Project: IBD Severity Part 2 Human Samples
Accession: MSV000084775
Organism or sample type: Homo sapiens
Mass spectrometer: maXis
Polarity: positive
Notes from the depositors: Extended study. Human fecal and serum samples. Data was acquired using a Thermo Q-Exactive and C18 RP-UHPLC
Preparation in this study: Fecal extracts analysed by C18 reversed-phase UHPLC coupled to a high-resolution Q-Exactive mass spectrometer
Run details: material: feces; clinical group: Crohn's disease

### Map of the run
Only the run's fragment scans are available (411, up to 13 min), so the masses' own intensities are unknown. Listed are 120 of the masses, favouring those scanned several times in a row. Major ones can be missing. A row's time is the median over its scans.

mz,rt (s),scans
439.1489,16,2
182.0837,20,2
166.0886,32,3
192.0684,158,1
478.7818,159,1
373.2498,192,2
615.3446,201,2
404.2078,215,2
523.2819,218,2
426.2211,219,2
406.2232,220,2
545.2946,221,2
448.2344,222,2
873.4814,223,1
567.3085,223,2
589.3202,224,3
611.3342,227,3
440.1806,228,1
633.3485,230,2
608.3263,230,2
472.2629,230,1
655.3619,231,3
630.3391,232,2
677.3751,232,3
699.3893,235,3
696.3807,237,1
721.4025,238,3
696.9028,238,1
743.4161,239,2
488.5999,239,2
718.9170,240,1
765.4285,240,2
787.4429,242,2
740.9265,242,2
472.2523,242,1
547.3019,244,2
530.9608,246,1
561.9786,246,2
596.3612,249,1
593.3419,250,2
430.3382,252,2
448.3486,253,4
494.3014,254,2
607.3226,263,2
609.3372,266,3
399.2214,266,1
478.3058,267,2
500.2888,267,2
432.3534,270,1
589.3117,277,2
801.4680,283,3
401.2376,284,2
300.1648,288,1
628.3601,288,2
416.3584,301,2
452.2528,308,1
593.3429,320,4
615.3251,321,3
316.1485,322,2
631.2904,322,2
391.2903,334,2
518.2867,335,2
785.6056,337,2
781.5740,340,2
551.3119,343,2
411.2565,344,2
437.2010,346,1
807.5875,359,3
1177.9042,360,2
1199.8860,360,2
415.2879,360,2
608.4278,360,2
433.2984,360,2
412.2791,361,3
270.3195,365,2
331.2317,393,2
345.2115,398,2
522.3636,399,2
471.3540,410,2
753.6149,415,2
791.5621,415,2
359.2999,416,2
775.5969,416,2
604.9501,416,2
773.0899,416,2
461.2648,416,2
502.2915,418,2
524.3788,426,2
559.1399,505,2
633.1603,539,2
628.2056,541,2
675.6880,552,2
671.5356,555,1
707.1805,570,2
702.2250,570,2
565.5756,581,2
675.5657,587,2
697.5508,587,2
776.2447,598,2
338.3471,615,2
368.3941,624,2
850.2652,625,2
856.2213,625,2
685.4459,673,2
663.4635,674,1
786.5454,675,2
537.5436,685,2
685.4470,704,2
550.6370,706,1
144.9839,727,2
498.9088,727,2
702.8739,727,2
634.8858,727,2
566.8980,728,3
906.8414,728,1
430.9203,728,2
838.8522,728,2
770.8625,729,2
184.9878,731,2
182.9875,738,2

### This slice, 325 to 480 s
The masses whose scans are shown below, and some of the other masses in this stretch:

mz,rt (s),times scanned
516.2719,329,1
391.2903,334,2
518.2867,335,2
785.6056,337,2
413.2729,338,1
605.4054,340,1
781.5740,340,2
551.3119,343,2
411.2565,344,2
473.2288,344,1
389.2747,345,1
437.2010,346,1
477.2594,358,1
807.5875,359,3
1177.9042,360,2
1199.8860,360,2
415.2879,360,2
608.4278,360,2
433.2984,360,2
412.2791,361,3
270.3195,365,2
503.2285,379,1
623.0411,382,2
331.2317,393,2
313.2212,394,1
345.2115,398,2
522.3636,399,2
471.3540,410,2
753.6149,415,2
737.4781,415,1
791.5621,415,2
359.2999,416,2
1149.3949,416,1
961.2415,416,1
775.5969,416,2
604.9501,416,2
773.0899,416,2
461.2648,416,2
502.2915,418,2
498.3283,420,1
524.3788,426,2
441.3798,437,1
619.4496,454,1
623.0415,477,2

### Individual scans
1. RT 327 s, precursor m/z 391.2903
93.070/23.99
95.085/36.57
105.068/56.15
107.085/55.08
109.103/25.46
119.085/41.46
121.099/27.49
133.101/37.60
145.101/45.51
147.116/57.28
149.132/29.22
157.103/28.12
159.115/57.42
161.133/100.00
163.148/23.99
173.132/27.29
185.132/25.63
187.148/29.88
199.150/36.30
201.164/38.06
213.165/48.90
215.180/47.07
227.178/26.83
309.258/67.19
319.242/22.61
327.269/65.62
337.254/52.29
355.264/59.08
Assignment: Ion C24H39O4+, likely [M+H]+ of C24H38O4; structure open. (p = 0.82).
Peaks:
  m/z 355.264 C24H35O2+ loss of 2 H2O
  m/z 337.254 C24H33O+ loss of 3 H2O
  m/z 327.269 C23H35O+ loss of CH2O2 + H2O
  m/z 319.242 C24H31+
  m/z 309.258 C23H33+
  m/z 227.178 C17H23+
  m/z 215.180 C16H23+
  m/z 201.164 C15H21+
  m/z 187.148 C14H19+
  m/z 185.132 C14H17+
  m/z 173.132 C13H17+
  m/z 163.148 C12H19+
  m/z 161.133 C12H17+
  m/z 159.115 C12H15+
  m/z 149.132 C11H17+
  m/z 147.116 C11H15+
  m/z 145.101 C11H13+
  m/z 133.101 C10H13+
  m/z 121.099 C9H13+
  m/z 119.085 C9H11+
  m/z 107.085 C8H11+
  m/z 105.068 C8H9+
  m/z 95.085 C7H11+
  m/z 93.070 C7H9+

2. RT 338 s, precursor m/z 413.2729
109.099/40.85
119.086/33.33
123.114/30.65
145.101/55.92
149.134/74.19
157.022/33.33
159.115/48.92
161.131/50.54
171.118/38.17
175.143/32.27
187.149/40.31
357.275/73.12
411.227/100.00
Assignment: Elutes with scan 1, and together they fit one molecule, C24H38O4, as [M+H]+ there and [M+Na]+ here. The ion is then C24H38NaO4+.
Peaks:
  m/z 171.118 C13H15+
  m/z 145.101 C11H13+
  m/z 119.086 C9H11+

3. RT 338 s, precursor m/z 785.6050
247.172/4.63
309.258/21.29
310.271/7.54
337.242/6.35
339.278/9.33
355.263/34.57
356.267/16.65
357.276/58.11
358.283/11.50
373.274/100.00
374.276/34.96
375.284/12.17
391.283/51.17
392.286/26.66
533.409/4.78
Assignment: Tentative composition C48H81O8+. (p = 0.58).
Peaks:
  m/z 391.283 C24H39O4+
  m/z 375.284 C24H39O3+
  m/z 373.274 C24H37O3+
  m/z 357.276 C24H37O2+
  m/z 355.263 C24H35O2+
  m/z 309.258 C23H33+

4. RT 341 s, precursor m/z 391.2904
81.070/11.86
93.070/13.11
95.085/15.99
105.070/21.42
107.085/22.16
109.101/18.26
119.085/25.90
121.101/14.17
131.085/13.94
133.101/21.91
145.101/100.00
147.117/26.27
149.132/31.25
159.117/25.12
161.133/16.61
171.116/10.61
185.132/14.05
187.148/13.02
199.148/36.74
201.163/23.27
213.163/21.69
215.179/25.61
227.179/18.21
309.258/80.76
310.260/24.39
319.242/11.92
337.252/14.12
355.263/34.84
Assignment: Ion C24H39O4+, likely [M+H]+ of C24H38O4; structure open. This scan alone may not settle the call. (p = 0.71).
Possible structures for C24H38O4 [M+H]+ (probability):
  Apocholic acid, CC(CCC(=O)O)C1CCC2=C3CCC4CC(O)CCC4(C)C3CC(O)C21C: 28%
  CC(CCC(=O)O)C1CCC2C3CCC4CCCCC4(C)C3C(=O)C(O)C12C: 6%
  3beta-Hydroxy-11-oxo-5beta-cholan-24-oic Acid, CC(CCC(=O)O)C1CCC2C3CCC4CC(O)CCC4(C)C3C(=O)CC12C: 4%
  3a,7k-chenodeoxy-cholic-acid, CC(CCC(=O)O)C1CCC2C3C(=O)CC4CC(O)CCC4(C)C3CCC12C: 3%
  none of these: 59%
Peaks:
  m/z 355.263 C24H35O2+ loss of 2 H2O
  m/z 337.252 C24H33O+ loss of 3 H2O
  m/z 319.242 C24H31+
  m/z 309.258 C23H33+
  m/z 227.179 C17H23+
  m/z 215.179 C16H23+
  m/z 213.163 C16H21+
  m/z 201.163 C15H21+
  m/z 199.148 C15H19+
  m/z 187.148 C14H19+
  m/z 185.132 C14H17+
  m/z 171.116 C13H15+
  m/z 161.133 C12H17+
  m/z 159.117 C12H15+
  m/z 149.132 C11H17+
  m/z 147.117 C11H15+
  m/z 145.101 C11H13+
  m/z 133.101 C10H13+
  m/z 131.085 C10H11+
  m/z 121.101 C9H13+
  m/z 119.085 C9H11+
  m/z 109.101 C8H13+
  m/z 107.085 C8H11+
  m/z 105.070 C8H9+
  m/z 95.085 C7H11+
  m/z 93.070 C7H9+
  m/z 81.070 C6H9+

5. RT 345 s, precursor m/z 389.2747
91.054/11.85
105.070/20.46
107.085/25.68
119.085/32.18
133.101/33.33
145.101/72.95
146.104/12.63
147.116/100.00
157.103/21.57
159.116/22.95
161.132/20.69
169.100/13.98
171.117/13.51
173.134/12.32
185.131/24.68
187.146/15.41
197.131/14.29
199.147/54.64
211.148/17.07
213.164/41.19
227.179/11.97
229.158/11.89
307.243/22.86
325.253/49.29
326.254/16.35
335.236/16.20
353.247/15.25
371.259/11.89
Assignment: Tentatively 3,12-Diketocholanic acid, CC(CCC(=O)O)C1CCC2C3CCC4CC(=O)CCC4(C)C3CC(=O)C12C (C24H36O4, [M+H]+). (p = 0.67). Class: Steroids and steroid derivatives.
Possible structures for C24H36O4 [M+H]+ (probability):
  3,12-Diketocholanic acid, CC(CCC(=O)O)C1CCC2C3CCC4CC(=O)CCC4(C)C3CC(=O)C12C: 67%
  7,12-Dioxo-5beta-cholan-24-oic acid, CC(CCC(=O)O)C1CCC2C3C(=O)CC4CCCCC4(C)C3CC(=O)C12C: 3%
  none of these: 30%
Peaks:
  m/z 371.259 C24H35O3+ loss of H2O
  m/z 353.247 C24H33O2+ loss of 2 H2O
  m/z 335.236 C24H31O+ loss of 3 H2O
  m/z 325.253 C23H33O+ loss of CH2O2 + H2O
  m/z 307.243 C23H31+
  m/z 229.158 C16H21O+
  m/z 227.179 C17H23+
  m/z 213.164 C16H21+
  m/z 211.148 C16H19+
  m/z 199.147 C15H19+
  m/z 197.131 C15H17+
  m/z 187.146 C14H19+
  m/z 185.131 C14H17+
  m/z 171.117 C13H15+
  m/z 169.100 C13H13+
  m/z 161.132 C12H17+
  m/z 159.116 C12H15+
  m/z 147.116 C11H15+
  m/z 145.101 C11H13+
  m/z 133.101 C10H13+
  m/z 119.085 C9H11+
  m/z 107.085 C8H11+
  m/z 105.070 C8H9+
  m/z 91.054 C7H7+

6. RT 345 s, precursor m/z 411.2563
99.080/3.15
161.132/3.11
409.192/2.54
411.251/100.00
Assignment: Appears at about the same time as scan 5, and together they fit one molecule, C24H36O4, as [M+H]+ there and [M+Na]+ here. So this ion is probably C24H36NaO4+.
Possible structures for C24H36O4 [M+Na]+ (probability):
  3,12-Diketocholanic acid, CC(CCC(=O)O)C1CCC2C3CCC4CC(=O)CCC4(C)C3CC(=O)C12C: 32%
  none of these: 68%
Peaks:
  m/z 411.251 precursor
  m/z 161.132 C12H17+
  m/z 99.080 C6H11O+

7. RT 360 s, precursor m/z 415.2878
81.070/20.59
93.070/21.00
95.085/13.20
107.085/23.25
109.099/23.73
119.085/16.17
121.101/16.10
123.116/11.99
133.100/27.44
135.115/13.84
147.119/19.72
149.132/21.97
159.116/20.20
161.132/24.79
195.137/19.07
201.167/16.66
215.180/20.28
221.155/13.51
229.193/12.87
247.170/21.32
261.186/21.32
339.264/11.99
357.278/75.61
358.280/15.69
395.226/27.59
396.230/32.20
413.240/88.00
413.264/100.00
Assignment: Tentative composition C24H40NaO4+. (p = 0.89). Class: Steroids and steroid derivatives. This scan alone may not settle the call.
Peaks:
  m/z 261.186 C17H25O2+
  m/z 247.170 C16H23O2+
  m/z 221.155 C14H21O2+
  m/z 215.180 C16H23+
  m/z 195.137 C12H19O2+
  m/z 161.132 C12H17+
  m/z 159.116 C12H15+
  m/z 149.132 C11H17+
  m/z 123.116 C9H15+
  m/z 121.101 C9H13+
  m/z 119.085 C9H11+
  m/z 107.085 C8H11+
  m/z 95.085 C7H11+
  m/z 93.070 C7H9+
  m/z 81.070 C6H9+

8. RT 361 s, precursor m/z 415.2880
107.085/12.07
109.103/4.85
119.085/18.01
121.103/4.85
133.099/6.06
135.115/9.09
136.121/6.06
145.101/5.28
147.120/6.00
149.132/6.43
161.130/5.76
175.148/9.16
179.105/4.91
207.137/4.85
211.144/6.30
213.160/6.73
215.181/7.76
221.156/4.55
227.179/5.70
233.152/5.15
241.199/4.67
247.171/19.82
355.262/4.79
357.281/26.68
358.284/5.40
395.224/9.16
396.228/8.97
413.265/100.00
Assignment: The ion is C24H40NaO4+. This scan alone may not settle the call.

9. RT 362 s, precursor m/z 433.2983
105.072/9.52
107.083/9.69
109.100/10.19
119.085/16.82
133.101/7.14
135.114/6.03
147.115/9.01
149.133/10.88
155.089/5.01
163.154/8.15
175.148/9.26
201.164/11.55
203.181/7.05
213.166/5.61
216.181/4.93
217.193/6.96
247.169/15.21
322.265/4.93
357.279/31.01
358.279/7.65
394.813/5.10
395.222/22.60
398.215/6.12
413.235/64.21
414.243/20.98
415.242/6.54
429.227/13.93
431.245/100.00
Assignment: Tentative composition C24H42NaO5+. Another ion of the same compound would help confirm this. Much of the strong signal is not assigned to this ion.

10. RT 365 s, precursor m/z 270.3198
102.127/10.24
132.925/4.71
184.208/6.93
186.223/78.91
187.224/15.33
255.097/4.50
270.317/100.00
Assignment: Tentative composition C18H40N+. This scan alone may not settle the call.

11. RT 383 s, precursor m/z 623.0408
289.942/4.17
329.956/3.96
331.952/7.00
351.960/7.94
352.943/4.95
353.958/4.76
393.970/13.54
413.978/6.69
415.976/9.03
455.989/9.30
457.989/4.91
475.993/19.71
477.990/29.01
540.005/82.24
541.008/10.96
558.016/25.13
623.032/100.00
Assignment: Reads as inorganic or metal-containing ion. This scan alone may not settle the call. (p = 0.77)

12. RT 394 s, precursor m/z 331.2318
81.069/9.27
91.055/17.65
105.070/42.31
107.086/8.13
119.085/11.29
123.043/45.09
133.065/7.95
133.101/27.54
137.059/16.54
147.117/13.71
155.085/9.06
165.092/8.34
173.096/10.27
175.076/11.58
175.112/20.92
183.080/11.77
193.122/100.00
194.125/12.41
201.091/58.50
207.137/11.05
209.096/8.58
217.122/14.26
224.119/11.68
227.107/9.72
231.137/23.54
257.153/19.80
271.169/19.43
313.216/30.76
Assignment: Tentatively 11-Hydroxy-THC, CCCCCc1cc(O)c2c(c1)OC(C)(C)C1CCC(CO)=CC21 or a related isomer (C21H30O3, [M+H]+). (p = 0.58).
Possible structures for C21H30O3 [M+H]+ (probability):
  11-Hydroxy-THC, CCCCCc1cc(O)c2c(c1)OC(C)(C)C1CCC(CO)=CC21: 14%
  7-Hydroxycannabidiol, C=C(C)C1CCC(CO)=CC1c1c(O)cc(CCCCC)cc1O: 13%
  8-Hydroxy-delta-9-THC, CCCCCc1cc(O)c2c(c1)OC(C)(C)C1CC(O)C(C)=CC21: 9%
  6beta-hydroxycannabidiol, C=C(C)C1CC(O)C(C)=CC1c1c(O)cc(CCCCC)cc1O: 7%
  CCCCCc1cc(O)c2c(c1)OC(C)(C)C1CC=C(C)C(O)C21: 3%
  none of these: 54%
Peaks:
  m/z 313.216 C21H29O2+ loss of H2O
  m/z 271.169 C18H23O2+ loss of C3H8O
  m/z 257.153 C17H21O2+ loss of C4H10O
  m/z 231.137 C15H19O2+
  m/z 217.122 C14H17O2+
  m/z 207.137 C13H19O2+
  m/z 201.091 C13H13O2+
  m/z 193.122 C12H17O2+
  m/z 175.112 C12H15O+
  m/z 175.076 C11H11O2+
  m/z 173.096 C12H13O+
  m/z 165.092 C10H13O2+
  m/z 155.085 C12H11+
  m/z 147.117 C11H15+
  m/z 137.059 C8H9O2+
  m/z 133.101 C10H13+
  m/z 133.065 C9H9O+
  m/z 123.043 C7H7O2+
  m/z 119.085 C9H11+
  m/z 107.086 C8H11+
  m/z 105.070 C8H9+
  m/z 91.055 C7H7+
  m/z 81.069 C6H9+

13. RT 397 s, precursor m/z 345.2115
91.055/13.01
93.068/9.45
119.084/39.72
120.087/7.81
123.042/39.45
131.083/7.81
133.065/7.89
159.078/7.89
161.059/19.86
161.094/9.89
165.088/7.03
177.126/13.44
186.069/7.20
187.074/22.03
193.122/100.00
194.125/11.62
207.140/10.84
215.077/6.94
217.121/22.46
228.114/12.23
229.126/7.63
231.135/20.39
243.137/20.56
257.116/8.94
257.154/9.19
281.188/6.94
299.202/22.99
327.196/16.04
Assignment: Tentatively 11-Nor-9-carboxy-.DELTA.9-THC, CCCCCc1cc(O)c2c(c1)OC(C)(C)C1CCC(C(=O)O)=CC21 (C21H28O4, [M+H]+). (p = 0.55).
Possible structures for C21H28O4 [M+H]+ (probability):
  11-Nor-9-carboxy-.DELTA.9-THC, CCCCCc1cc(O)c2c(c1)OC(C)(C)C1CCC(C(=O)O)=CC21: 55%
  C=C(C)C1CCC(C(=O)O)=CC1c1c(O)cc(CCCCC)cc1O: 14%
  none of these: 31%
Peaks:
  m/z 327.196 C21H27O3+ loss of H2O
  m/z 299.202 C20H27O2+ loss of CH2O2
  m/z 281.188 C20H25O+ loss of CH2O2 + H2O
  m/z 257.154 C17H21O2+ loss of C4H8O2
  m/z 257.116 C16H17O3+ loss of C5H12O
  m/z 243.137 C16H19O2+
  m/z 231.135 C15H19O2+
  m/z 217.121 C14H17O2+
  m/z 193.122 C12H17O2+
  m/z 187.074 C12H11O2+
  m/z 177.126 C12H17O+
  m/z 161.094 C11H13O+
  m/z 161.059 C10H9O2+
  m/z 159.078 C11H11O+
  m/z 133.065 C9H9O+
  m/z 123.042 C7H7O2+
  m/z 119.084 C9H11+
  m/z 93.068 C7H9+
  m/z 91.055 C7H7+

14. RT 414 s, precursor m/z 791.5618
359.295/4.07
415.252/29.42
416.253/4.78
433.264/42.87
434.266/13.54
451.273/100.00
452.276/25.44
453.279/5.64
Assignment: The ion is C48H80KO6+. Another ion of the same compound would help confirm this. Much of the strong signal is not assigned to this ion.

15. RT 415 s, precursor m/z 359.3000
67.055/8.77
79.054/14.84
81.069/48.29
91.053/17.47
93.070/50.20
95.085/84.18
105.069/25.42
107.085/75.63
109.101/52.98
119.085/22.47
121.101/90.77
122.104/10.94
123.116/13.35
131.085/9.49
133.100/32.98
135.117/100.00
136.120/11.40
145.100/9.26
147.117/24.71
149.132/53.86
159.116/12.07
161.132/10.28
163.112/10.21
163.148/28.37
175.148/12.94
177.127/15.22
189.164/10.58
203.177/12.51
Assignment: Tentatively Lithocholic acid, CC(CCC(=O)O)C1CCC2C3CCC4CC(O)CCC4(C)C3CCC12C (C24H40O3, [M+H-H2O]+). (p = 0.60). Class: Steroids and steroid derivatives.
Possible structures for C24H40O3 [M+H-H2O]+ (probability):
  Lithocholic acid, CC(CCC(=O)O)C1CCC2C3CCC4CC(O)CCC4(C)C3CCC12C: 60%
  CC(CCC(=O)O)C1CCC2C3CCC4CCCC(O)C4(C)C3CCC12C: 4%
  7alpha-Hydroxy-5beta-cholan-24-oic Acid, CC(CCC(=O)O)C1CCC2C3C(O)CC4CCCCC4(C)C3CCC12C: 3%
  none of these: 33%
Peaks:
  m/z 203.177 C15H23+
  m/z 189.164 C14H21+
  m/z 177.127 C12H17O+
  m/z 175.148 C13H19+
  m/z 163.148 C12H19+
  m/z 163.112 C11H15O+
  m/z 161.132 C12H17+
  m/z 159.116 C12H15+
  m/z 149.132 C11H17+
  m/z 147.117 C11H15+
  m/z 145.100 C11H13+
  m/z 135.117 C10H15+
  m/z 133.100 C10H13+
  m/z 131.085 C10H11+
  m/z 123.116 C9H15+
  m/z 121.101 C9H13+
  m/z 119.085 C9H11+
  m/z 109.101 C8H13+
  m/z 107.085 C8H11+
  m/z 105.069 C8H9+
  m/z 95.085 C7H11+
  m/z 93.070 C7H9+
  m/z 91.053 C7H7+
  m/z 81.069 C6H9+
  m/z 79.054 C6H7+
  m/z 67.055 C5H7+

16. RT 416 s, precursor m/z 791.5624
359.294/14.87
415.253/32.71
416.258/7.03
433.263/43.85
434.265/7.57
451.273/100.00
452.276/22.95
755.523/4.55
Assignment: The ion is C48H80KO6+. Another ion of the same compound would help confirm this. Much of the strong signal is not assigned to this ion.

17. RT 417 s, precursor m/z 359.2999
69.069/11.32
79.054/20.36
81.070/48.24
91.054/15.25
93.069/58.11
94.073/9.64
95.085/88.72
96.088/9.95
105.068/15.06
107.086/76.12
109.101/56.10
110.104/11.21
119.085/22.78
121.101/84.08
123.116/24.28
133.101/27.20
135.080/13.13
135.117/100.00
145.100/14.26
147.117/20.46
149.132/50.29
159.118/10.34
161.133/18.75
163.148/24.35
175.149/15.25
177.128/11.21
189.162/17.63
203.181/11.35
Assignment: Tentatively Lithocholic acid, CC(CCC(=O)O)C1CCC2C3CCC4CC(O)CCC4(C)C3CCC12C (C24H40O3, [M+H-H2O]+). (p = 0.60).
Possible structures for C24H40O3 [M+H-H2O]+ (probability):
  Lithocholic acid, CC(CCC(=O)O)C1CCC2C3CCC4CC(O)CCC4(C)C3CCC12C: 60%
  CC(CCC(=O)O)C1CCC2C3CCC4CCCC(O)C4(C)C3CCC12C: 4%
  7alpha-Hydroxy-5beta-cholan-24-oic Acid, CC(CCC(=O)O)C1CCC2C3C(O)CC4CCCCC4(C)C3CCC12C: 3%
  none of these: 33%
Peaks:
  m/z 189.162 C14H21+
  m/z 177.128 C12H17O+
  m/z 175.149 C13H19+
  m/z 163.148 C12H19+
  m/z 161.133 C12H17+
  m/z 149.132 C11H17+
  m/z 147.117 C11H15+
  m/z 145.100 C11H13+
  m/z 135.117 C10H15+
  m/z 135.080 C9H11O+
  m/z 133.101 C10H13+
  m/z 123.116 C9H15+
  m/z 121.101 C9H13+
  m/z 119.085 C9H11+
  m/z 109.101 C8H13+
  m/z 107.086 C8H11+
  m/z 105.068 C8H9+
  m/z 95.085 C7H11+
  m/z 93.069 C7H9+
  m/z 91.054 C7H7+
  m/z 81.070 C6H9+
  m/z 79.054 C6H7+
  m/z 69.069 C5H9+

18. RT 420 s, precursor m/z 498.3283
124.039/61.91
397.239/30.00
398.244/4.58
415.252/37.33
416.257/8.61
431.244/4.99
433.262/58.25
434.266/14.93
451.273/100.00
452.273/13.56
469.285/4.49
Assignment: Ion C30H44NO5+, likely [M+H]+ of C30H43NO5; structure open. (p = 0.83). Class: Steroids and steroid derivatives. This scan alone may not settle the call.
Possible structures for C30H43NO5 [M+H]+ (probability):
  CC(CCC(=O)O)C1CCC2C3C(O)CC4CC(OC(=O)c5ccncc5)CCC4(C)C3CCC12C (in silico): 8%
  CC(CCC(=O)O)C1CCC2C3C(O)CC4CC(OC(=O)c5cccnc5)CCC4(C)C3CCC12C (in silico): 5%
  CC(CCC(=O)O)C1CCC2C3CCC4CC(OC(=O)c5ccncc5)CCC4(C)C3CC(O)C12C (in silico): 4%
  none of these: 83%
Peaks:
  m/z 452.273 C28H38NO4+ loss of C2H6O
  m/z 124.039 C6H6NO2+

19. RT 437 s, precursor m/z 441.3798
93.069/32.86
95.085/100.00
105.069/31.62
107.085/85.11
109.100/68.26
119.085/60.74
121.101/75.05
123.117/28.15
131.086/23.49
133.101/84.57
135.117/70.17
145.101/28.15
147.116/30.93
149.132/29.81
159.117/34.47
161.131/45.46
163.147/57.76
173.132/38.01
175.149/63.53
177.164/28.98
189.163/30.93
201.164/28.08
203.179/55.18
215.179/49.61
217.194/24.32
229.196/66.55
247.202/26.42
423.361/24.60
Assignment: The ion is C30H49O2+. (p = 0.90). Class: Prenol lipids. This scan alone may not settle the call.
Peaks:
  m/z 423.361 C30H47O+ loss of H2O
  m/z 247.202 C17H27O+
  m/z 229.196 C17H25+
  m/z 217.194 C16H25+
  m/z 215.179 C16H23+
  m/z 203.179 C15H23+
  m/z 201.164 C15H21+
  m/z 189.163 C14H21+
  m/z 177.164 C13H21+
  m/z 175.149 C13H19+
  m/z 173.132 C13H17+
  m/z 163.147 C12H19+
  m/z 161.131 C12H17+
  m/z 159.117 C12H15+
  m/z 149.132 C11H17+
  m/z 147.116 C11H15+
  m/z 145.101 C11H13+
  m/z 135.117 C10H15+
  m/z 133.101 C10H13+
  m/z 131.086 C10H11+
  m/z 123.117 C9H15+
  m/z 121.101 C9H13+
  m/z 119.085 C9H11+
  m/z 109.100 C8H13+
  m/z 107.085 C8H11+
  m/z 105.069 C8H9+
  m/z 95.085 C7H11+
  m/z 93.069 C7H9+

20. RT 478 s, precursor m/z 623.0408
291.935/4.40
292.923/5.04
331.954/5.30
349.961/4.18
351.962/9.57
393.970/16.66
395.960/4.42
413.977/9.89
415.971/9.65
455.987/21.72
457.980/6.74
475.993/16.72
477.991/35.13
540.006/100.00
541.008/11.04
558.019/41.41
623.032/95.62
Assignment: Reads as inorganic or metal-containing ion. This scan alone may not settle the call. (p = 0.74)

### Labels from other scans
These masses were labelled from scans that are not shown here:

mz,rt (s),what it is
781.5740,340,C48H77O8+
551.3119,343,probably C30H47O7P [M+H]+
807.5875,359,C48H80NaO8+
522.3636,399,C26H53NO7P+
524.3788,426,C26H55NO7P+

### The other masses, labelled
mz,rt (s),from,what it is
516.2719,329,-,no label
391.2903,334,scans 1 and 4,probably C24H38O4 [M+H]+
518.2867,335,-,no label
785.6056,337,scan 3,tentatively C48H81O8+
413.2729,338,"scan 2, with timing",probably [M+Na]+ of the molecule that gives 391.2903 (C24H38O4)
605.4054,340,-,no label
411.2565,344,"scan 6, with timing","probably [M+Na]+ of the molecule that gives 389.2747 (tentatively 3,12-Diketocholanic acid)"
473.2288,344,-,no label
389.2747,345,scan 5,"tentatively 3,12-Diketocholanic acid, C24H36O4 [M+H]+"
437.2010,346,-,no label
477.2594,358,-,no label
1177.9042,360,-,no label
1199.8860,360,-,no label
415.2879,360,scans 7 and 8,tentatively C24H40NaO4+
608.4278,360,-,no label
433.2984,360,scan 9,tentatively C24H42NaO5+ (the spectrum may be mixed)
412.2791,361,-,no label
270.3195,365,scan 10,tentatively C18H40N+
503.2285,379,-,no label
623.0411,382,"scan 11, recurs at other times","probably an inorganic or metal-containing ion (perhaps background, or a peak's tail)"
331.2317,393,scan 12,"tentatively 11-Hydroxy-THC or an isomer, C21H30O3 [M+H]+"
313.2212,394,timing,probably [M+H-H2O]+ of the molecule that gives 331.2317 (tentatively 11-Hydroxy-THC or an isomer)
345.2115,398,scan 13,"tentatively 11-Nor-9-carboxy-.DELTA.9-THC, C21H28O4 [M+H]+"
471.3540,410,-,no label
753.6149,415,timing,probably [2M+H]+ of the molecule that gives 359.2999 (tentatively Lithocholic acid)
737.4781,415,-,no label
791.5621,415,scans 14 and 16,probably C48H80KO6+ (the spectrum may be mixed)
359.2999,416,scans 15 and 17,"tentatively Lithocholic acid, C24H40O3 [M+H-H2O]+"
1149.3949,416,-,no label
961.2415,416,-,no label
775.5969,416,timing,probably [2M+Na]+ of the molecule that gives 359.2999 (tentatively Lithocholic acid)
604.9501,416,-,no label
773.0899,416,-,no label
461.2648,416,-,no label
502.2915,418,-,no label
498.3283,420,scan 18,probably C30H43NO5 [M+H]+
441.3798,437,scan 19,probably C30H49O2+
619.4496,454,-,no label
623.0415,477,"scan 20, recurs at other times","probably an inorganic or metal-containing ion (perhaps background, or a peak's tail)"

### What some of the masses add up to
- At 334 s, 2 masses probably come from one molecule, C24H38O4: 391.2903 [M+H]+ and 413.2729 [M+Na]+.
- At 345 s, 2 masses probably come from one molecule, tentatively 3,12-Diketocholanic acid (C24H36O4): 389.2747 [M+H]+ and 411.2565 [M+Na]+.
- At 393 s, 2 masses probably come from one molecule, tentatively 11-Hydroxy-THC or an isomer (C21H30O3): 331.2317 [M+H]+ and 313.2212 [M+H-H2O]+.
- At 416 s, 3 masses probably come from one molecule, tentatively Lithocholic acid (C24H40O3): 359.2999 [M+H-H2O]+, 753.6149 [2M+H]+ and 775.5969 [2M+Na]+.